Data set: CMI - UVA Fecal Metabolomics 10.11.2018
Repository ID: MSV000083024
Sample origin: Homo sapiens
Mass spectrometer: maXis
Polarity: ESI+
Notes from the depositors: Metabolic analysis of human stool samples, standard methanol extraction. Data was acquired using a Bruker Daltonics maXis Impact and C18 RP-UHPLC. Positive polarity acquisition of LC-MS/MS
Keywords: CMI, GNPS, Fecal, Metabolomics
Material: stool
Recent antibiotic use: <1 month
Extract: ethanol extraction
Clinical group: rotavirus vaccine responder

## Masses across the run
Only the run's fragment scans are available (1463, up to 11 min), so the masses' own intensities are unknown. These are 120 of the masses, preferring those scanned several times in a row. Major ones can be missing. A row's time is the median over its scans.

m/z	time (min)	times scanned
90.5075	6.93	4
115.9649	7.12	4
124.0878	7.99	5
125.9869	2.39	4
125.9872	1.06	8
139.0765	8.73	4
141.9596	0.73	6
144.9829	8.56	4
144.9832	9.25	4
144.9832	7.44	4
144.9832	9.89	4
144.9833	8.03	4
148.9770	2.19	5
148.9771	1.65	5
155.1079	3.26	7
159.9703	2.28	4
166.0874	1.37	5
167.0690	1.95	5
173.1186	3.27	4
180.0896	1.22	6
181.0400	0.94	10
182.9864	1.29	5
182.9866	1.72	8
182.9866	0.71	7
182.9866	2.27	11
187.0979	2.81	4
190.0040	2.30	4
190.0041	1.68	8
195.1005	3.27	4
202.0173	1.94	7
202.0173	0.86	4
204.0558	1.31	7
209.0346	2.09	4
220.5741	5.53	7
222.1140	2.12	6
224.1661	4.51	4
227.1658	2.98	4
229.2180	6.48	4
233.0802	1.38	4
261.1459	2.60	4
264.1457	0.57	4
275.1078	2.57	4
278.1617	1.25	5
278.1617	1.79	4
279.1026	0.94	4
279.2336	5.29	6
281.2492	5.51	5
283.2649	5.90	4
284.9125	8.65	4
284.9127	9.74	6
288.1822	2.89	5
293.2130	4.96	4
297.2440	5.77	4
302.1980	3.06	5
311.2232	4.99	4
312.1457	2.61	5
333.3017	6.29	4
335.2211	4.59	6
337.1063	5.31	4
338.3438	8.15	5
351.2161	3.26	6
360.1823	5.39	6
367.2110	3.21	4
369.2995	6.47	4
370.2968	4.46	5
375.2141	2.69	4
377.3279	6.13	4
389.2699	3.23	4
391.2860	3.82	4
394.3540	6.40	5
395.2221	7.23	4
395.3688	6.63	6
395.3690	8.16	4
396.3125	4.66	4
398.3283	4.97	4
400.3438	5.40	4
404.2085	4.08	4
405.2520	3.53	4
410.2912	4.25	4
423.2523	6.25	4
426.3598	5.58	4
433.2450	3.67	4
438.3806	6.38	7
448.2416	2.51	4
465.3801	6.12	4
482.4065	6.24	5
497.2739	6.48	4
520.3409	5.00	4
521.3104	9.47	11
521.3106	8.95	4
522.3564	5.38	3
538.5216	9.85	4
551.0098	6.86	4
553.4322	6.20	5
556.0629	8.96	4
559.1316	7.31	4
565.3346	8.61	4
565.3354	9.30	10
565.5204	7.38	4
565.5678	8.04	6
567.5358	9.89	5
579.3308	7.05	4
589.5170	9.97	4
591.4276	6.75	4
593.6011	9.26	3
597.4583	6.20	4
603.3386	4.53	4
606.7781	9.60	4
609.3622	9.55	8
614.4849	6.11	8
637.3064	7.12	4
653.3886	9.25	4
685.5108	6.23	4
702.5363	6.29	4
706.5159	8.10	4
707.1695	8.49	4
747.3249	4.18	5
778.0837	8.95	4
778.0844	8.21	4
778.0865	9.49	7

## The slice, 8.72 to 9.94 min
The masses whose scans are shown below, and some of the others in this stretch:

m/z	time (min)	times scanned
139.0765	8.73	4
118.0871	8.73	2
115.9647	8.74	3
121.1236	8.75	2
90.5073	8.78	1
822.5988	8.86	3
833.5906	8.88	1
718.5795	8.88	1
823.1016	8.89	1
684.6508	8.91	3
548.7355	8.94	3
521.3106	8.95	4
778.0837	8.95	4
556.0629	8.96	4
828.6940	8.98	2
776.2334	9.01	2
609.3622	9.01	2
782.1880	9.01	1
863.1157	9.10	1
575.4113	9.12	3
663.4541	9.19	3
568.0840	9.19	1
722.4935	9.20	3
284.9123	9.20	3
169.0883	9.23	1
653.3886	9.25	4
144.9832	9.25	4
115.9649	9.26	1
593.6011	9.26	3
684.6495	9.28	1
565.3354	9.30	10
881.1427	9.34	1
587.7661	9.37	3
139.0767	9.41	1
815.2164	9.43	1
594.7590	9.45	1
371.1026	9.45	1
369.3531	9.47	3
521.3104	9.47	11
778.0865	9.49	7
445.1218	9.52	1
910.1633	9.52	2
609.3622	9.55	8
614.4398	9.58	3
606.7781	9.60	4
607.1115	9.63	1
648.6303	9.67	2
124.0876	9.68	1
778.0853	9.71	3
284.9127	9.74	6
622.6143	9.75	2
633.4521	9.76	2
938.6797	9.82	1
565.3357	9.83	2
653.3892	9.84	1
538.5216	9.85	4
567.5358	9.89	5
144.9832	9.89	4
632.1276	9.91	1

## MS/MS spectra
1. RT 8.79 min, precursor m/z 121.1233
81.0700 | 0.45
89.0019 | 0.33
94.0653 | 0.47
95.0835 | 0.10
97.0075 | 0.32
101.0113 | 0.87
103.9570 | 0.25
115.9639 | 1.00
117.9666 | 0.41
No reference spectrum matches. No formula scored well.

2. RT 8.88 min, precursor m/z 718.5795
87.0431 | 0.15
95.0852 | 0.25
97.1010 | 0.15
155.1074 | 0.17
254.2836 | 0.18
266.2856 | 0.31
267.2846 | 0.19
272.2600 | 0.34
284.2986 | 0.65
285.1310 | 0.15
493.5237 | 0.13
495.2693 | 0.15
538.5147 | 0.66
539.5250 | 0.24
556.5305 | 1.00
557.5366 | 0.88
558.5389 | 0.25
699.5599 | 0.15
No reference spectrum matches. No formula scored well. Losses from the precursor: C6H12O6 to 538.5147. Low-mass fragments fit 97.1010 C7H13+.

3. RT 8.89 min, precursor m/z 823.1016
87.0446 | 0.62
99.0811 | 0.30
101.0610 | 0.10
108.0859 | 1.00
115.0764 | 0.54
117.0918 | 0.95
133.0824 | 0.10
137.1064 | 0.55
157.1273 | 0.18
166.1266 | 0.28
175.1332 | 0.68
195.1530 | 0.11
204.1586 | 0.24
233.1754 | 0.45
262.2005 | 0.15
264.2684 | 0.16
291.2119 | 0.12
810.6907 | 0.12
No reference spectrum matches. No formula scored well. Low-mass fragments fit 115.0764 C6H11O2+, 101.0610 C5H9O2+, 87.0446 C4H7O2+.

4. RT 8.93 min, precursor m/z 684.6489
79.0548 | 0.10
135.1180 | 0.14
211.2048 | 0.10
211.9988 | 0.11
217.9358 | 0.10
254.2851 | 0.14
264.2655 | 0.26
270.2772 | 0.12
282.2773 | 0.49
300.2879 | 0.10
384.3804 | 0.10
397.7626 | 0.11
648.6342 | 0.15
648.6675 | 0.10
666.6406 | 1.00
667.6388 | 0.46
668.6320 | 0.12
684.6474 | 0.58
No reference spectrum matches. No formula scored well. Losses from the precursor: H2O to 666.6406. Low-mass fragments fit 135.1180 C10H15+, 79.0548 C6H7+.

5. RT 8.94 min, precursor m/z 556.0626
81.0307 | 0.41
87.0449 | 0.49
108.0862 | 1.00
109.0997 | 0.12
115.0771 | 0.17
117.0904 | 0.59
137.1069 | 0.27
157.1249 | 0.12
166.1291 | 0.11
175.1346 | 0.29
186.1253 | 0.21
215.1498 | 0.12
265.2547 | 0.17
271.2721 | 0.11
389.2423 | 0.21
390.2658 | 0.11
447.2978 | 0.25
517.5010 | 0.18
Tentative composition C22H18Cl2F6N3O3+. This scan alone may not settle the call.

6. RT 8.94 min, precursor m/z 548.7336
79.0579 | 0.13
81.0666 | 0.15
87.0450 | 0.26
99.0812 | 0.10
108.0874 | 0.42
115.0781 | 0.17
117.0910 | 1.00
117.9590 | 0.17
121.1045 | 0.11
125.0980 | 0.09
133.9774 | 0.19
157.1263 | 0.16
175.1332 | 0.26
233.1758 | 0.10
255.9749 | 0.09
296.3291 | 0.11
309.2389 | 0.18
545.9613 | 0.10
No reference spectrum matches. No formula scored well. Low-mass fragments fit 87.0450 C4H7O2+.

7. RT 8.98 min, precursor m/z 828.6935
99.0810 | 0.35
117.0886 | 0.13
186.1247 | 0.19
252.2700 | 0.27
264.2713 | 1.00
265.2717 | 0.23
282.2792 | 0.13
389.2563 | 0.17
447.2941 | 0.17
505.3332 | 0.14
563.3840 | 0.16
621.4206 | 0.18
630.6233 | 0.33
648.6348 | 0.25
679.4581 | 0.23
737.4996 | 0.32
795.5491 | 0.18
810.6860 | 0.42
Tentatively the lipid HexCer 42:1;O3 (C48H93NO9, [M+H]+). This scan alone may not settle the call. Confidence 0.69.
Annotated peaks:
99.0810: C6H11O+
252.2700: C17H34N+
264.2713: C18H34N+
282.2792: C18H36NO+
389.2563: C20H37O7+
630.6233: C42H80NO2+
648.6348: C42H82NO3+
810.6860: C48H92NO8+ (loss of H2O)

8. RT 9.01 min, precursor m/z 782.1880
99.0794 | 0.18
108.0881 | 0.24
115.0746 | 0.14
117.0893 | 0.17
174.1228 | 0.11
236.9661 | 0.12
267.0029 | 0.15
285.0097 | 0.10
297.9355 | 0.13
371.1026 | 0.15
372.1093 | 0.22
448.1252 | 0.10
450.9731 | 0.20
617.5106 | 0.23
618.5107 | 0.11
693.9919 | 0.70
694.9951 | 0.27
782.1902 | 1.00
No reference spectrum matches. No formula scored well.

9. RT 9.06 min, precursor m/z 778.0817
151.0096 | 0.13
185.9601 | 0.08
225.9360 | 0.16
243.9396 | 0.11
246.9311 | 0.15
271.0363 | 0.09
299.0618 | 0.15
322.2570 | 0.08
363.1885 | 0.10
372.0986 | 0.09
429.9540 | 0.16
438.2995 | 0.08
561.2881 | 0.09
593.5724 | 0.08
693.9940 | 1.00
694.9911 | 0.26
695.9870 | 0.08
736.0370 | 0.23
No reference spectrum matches. No formula scored well. Losses from the precursor: C3H6 to 736.0370.

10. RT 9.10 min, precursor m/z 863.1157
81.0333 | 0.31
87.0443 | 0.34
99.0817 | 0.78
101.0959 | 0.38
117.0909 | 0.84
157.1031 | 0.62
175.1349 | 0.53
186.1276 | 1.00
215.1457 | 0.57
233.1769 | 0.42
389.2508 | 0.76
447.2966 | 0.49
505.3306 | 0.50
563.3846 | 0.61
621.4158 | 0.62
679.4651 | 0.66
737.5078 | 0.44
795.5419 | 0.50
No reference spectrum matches. No formula scored well. Low-mass fragments fit 157.1031 C12H13+, 99.0817 C6H11O+, 87.0443 C4H7O2+.

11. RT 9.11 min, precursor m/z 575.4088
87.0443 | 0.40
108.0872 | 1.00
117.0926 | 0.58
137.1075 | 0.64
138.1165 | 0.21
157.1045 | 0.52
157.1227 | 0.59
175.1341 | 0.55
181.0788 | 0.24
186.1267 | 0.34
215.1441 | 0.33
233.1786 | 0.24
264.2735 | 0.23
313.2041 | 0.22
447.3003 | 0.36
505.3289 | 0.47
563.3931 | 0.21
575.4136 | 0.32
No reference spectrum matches. No formula scored well. Low-mass fragments fit 137.1075 C8H13N2+, 117.0926 C6H13O2+, 87.0443 C4H7O2+.

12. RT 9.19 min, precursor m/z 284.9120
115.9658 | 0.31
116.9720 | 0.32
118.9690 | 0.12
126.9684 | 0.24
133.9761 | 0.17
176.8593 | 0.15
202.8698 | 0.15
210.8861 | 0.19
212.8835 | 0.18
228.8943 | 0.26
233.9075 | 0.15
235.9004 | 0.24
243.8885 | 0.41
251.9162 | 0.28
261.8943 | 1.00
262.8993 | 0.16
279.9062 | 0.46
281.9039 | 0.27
Likely inorganic or metal-containing ion. This scan alone may not settle the call. Confidence 0.78.

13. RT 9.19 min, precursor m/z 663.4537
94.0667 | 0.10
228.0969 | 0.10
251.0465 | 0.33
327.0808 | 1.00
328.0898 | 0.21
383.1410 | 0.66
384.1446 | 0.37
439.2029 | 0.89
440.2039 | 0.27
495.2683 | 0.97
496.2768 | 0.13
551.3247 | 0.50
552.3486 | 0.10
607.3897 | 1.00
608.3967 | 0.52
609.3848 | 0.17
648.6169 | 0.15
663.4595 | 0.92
Composition C42H64O4P+; not identified further. This scan alone may not settle the call. Confidence 0.97.
Annotated peaks:
251.0465: C12H12O4P+
383.1410: C22H24O4P+
439.2029: C26H32O4P+
495.2683: C30H40O4P+
496.2768: C30H41O4P+•
663.4595: C42H64O4P+ (precursor)

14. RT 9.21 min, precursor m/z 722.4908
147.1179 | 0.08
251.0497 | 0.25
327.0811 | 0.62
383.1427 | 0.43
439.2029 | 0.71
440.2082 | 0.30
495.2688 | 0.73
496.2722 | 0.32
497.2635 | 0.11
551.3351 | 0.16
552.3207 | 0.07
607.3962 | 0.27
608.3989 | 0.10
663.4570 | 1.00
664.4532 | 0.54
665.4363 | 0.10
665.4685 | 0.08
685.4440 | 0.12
Tentative composition C44H69NO5P+. Confidence 0.58.
Annotated peaks:
147.1179: C11H15+
439.2029: C26H32O4P+
495.2688: C30H40O4P+
551.3351: C34H48O4P+
607.3962: C38H56O4P+
663.4570: C42H64O4P+ (loss of C2H5NO)
664.4532: C41H63NO4P+ (loss of C3H6O)
665.4363: C41H62O5P+ (loss of C3H7N)
665.4685: C42H66O4P+ (loss of C2H3NO)

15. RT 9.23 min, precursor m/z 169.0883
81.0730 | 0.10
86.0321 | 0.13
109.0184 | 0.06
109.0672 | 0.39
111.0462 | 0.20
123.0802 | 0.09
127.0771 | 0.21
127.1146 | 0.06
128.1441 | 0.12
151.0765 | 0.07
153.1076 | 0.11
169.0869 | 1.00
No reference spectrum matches. No formula scored well. Losses from the precursor: H2O to 151.0765, C2H2O to 127.0771, C2H4O2 to 109.0672. Low-mass fragments fit 127.0771 C7H11O2+.

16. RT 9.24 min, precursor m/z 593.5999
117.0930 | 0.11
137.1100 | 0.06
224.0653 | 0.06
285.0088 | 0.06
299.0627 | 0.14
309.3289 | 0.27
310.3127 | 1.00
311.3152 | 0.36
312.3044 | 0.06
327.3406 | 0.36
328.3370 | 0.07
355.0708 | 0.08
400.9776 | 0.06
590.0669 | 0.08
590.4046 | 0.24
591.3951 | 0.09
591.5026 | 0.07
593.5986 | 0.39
Likely formula C38H76N2O2 ([M+H]+, ion C38H77N2O2+). Confidence 0.79. Likely class: Fatty Acyls.
Candidates for C38H76N2O2 [M+H]+, with the chance of each:
CCCCCCCCCCCCCCCCCC(=O)NCCNC(=O)CCCCCCCCCCCCCCCCC: 0.43
CC(C)CCCCCCCCCCCCCCC(=O)NCCNC(=O)CCCCCCCCCCCCCCC(C)C: 0.12
none of these: 0.45
Annotated peaks:
309.3289: C20H41N2+
310.3127: C20H40NO+
327.3406: C20H43N2O+
593.5986: C38H77N2O2+ (precursor)

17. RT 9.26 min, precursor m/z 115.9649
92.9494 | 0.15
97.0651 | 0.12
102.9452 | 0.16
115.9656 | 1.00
Likely inorganic or metal-containing ion. This scan alone may not settle the call. Confidence 0.72.

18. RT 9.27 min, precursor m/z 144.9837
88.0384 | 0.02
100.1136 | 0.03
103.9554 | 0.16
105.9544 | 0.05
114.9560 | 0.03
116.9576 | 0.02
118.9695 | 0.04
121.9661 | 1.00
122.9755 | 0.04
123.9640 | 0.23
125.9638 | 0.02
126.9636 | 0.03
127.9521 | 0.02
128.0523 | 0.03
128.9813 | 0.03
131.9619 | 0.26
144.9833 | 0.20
Likely inorganic or metal-containing ion. Confidence 0.80.

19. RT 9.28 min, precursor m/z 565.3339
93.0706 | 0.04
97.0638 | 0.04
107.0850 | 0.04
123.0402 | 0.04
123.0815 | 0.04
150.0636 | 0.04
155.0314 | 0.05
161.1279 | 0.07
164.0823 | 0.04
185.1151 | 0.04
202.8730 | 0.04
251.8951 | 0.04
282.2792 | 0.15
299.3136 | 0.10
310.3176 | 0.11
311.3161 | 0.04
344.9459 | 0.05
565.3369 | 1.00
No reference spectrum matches. No formula scored well. Low-mass fragments fit 123.0815 C8H11O+, 93.0706 C7H9+.

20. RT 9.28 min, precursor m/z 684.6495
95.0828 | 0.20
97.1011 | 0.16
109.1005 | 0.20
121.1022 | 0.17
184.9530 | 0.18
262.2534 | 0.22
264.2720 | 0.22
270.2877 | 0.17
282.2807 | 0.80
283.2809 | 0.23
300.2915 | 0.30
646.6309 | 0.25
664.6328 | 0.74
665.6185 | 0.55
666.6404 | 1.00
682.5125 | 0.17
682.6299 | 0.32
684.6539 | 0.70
Tentatively the lipid Cer 42:0;O4 (C42H85NO5, [M+H]+).

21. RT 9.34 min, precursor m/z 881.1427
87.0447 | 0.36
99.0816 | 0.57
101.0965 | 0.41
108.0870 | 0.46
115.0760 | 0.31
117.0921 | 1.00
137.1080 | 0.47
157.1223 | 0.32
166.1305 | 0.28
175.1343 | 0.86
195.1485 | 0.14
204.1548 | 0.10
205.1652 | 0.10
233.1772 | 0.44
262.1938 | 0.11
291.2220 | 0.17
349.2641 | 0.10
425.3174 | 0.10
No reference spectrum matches. No formula scored well. Low-mass fragments fit 137.1080 C8H13N2+, 117.0921 C6H13O2+, 99.0816 C6H11O+, 87.0447 C4H7O2+.

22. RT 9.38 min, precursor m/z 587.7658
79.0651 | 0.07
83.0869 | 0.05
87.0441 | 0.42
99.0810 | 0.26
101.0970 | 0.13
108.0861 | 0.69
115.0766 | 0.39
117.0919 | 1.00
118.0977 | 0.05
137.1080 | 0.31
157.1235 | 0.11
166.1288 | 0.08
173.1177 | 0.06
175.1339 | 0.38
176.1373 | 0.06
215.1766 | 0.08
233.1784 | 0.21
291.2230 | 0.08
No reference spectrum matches. No formula scored well. Low-mass fragments fit 137.1080 C8H13N2+, 115.0766 C6H11O2+, 87.0441 C4H7O2+, 83.0869 C6H11+.

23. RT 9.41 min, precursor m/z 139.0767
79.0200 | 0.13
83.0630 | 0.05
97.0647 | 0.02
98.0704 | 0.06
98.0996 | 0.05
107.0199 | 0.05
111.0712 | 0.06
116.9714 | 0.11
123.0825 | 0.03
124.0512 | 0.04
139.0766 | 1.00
Tentative composition C8H11O2+. This scan alone may not settle the call.

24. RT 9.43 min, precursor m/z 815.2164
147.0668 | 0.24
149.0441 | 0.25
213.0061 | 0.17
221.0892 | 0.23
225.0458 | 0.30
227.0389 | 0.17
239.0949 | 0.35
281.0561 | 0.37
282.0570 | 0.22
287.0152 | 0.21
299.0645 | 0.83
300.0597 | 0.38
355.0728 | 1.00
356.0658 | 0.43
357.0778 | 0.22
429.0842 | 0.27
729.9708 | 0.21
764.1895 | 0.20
Likely siloxane background ion. This scan alone may not settle the call. Confidence 0.93.

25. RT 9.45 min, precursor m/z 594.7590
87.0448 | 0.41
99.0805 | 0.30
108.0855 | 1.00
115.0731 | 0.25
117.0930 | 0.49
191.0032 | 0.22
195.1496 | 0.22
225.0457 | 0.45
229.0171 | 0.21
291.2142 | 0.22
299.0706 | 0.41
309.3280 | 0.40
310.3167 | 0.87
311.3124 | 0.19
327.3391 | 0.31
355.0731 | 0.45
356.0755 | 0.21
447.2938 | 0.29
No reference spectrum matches. No formula scored well. Low-mass fragments fit 87.0448 C4H7O2+.

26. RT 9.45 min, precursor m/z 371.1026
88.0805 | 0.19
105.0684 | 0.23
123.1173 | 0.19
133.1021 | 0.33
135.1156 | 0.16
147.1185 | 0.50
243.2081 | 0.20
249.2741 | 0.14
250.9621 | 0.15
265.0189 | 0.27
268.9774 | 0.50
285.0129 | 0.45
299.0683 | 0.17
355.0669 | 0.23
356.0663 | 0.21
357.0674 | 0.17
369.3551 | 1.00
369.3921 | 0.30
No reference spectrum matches. No formula scored well. Low-mass fragments fit 147.1185 C11H15+, 133.1021 C10H13+, 123.1173 C9H15+.

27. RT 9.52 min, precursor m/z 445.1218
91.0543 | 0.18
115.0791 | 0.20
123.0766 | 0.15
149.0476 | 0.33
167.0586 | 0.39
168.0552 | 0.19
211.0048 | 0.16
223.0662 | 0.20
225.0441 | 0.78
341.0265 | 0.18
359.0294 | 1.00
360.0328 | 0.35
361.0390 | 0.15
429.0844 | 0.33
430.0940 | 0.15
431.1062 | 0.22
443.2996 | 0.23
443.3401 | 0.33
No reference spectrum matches. No formula scored well. Low-mass fragments fit 91.0543 C7H7+. Commonly read as 91.0543 (benzyl or tropylium), though other structures fit.

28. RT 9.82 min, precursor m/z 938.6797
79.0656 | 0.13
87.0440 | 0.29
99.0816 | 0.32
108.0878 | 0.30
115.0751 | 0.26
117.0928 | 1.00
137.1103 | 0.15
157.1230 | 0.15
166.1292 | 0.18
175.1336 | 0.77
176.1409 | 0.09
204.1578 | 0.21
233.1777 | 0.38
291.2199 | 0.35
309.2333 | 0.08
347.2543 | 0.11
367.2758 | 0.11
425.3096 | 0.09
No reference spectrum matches. No formula scored well. Low-mass fragments fit 117.0928 C6H13O2+, 99.0816 C6H11O+, 87.0440 C4H7O2+.

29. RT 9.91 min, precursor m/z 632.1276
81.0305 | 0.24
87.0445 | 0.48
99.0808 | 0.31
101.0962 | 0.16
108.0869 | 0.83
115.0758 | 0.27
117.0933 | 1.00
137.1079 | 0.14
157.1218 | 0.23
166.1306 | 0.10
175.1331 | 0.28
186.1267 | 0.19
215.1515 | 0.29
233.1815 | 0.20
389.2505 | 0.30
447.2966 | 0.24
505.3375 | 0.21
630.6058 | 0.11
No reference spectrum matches. No formula scored well. Low-mass fragments fit 137.1079 C8H13N2+, 87.0445 C4H7O2+.

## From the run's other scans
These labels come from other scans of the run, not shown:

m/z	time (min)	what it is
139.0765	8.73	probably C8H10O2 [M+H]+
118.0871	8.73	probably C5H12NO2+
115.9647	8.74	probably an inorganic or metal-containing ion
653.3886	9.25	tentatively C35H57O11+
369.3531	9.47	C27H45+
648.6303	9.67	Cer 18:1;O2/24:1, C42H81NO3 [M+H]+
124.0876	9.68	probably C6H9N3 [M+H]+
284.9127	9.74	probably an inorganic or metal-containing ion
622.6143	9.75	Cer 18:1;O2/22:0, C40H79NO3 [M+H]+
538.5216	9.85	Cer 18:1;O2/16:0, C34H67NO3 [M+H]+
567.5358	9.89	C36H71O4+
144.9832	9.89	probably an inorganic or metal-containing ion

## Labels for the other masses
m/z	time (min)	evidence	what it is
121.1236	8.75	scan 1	unknown
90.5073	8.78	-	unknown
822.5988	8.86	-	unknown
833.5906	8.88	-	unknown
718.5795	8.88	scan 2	unknown
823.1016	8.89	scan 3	unknown
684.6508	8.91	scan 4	unknown
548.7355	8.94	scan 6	unknown
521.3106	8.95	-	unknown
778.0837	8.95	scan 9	unknown
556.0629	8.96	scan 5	tentatively C22H18Cl2F6N3O3+
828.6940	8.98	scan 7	tentatively HexCer 42:1;O3, C48H93NO9 [M+H]+
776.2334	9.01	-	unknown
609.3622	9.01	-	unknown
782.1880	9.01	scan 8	unknown
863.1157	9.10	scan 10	unknown
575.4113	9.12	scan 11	unknown
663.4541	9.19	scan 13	probably C42H64O4P+
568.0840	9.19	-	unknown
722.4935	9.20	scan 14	tentatively C44H69NO5P+
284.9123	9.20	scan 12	probably an inorganic or metal-containing ion
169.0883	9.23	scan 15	unknown
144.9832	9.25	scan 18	probably an inorganic or metal-containing ion
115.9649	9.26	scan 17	probably an inorganic or metal-containing ion
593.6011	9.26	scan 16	probably C38H76N2O2 [M+H]+
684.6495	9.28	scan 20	tentatively Cer 42:0;O4, C42H85NO5 [M+H]+
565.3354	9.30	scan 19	unknown
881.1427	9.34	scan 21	unknown
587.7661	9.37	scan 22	unknown
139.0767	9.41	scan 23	tentatively C8H11O2+
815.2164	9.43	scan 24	probably a siloxane background ion
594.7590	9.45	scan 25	unknown
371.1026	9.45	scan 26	unknown
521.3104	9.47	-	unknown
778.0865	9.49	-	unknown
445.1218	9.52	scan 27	unknown
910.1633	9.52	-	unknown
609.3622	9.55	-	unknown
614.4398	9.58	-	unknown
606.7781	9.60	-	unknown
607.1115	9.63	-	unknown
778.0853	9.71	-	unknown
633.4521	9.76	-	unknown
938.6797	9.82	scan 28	unknown
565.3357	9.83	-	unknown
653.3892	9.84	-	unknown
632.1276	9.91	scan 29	unknown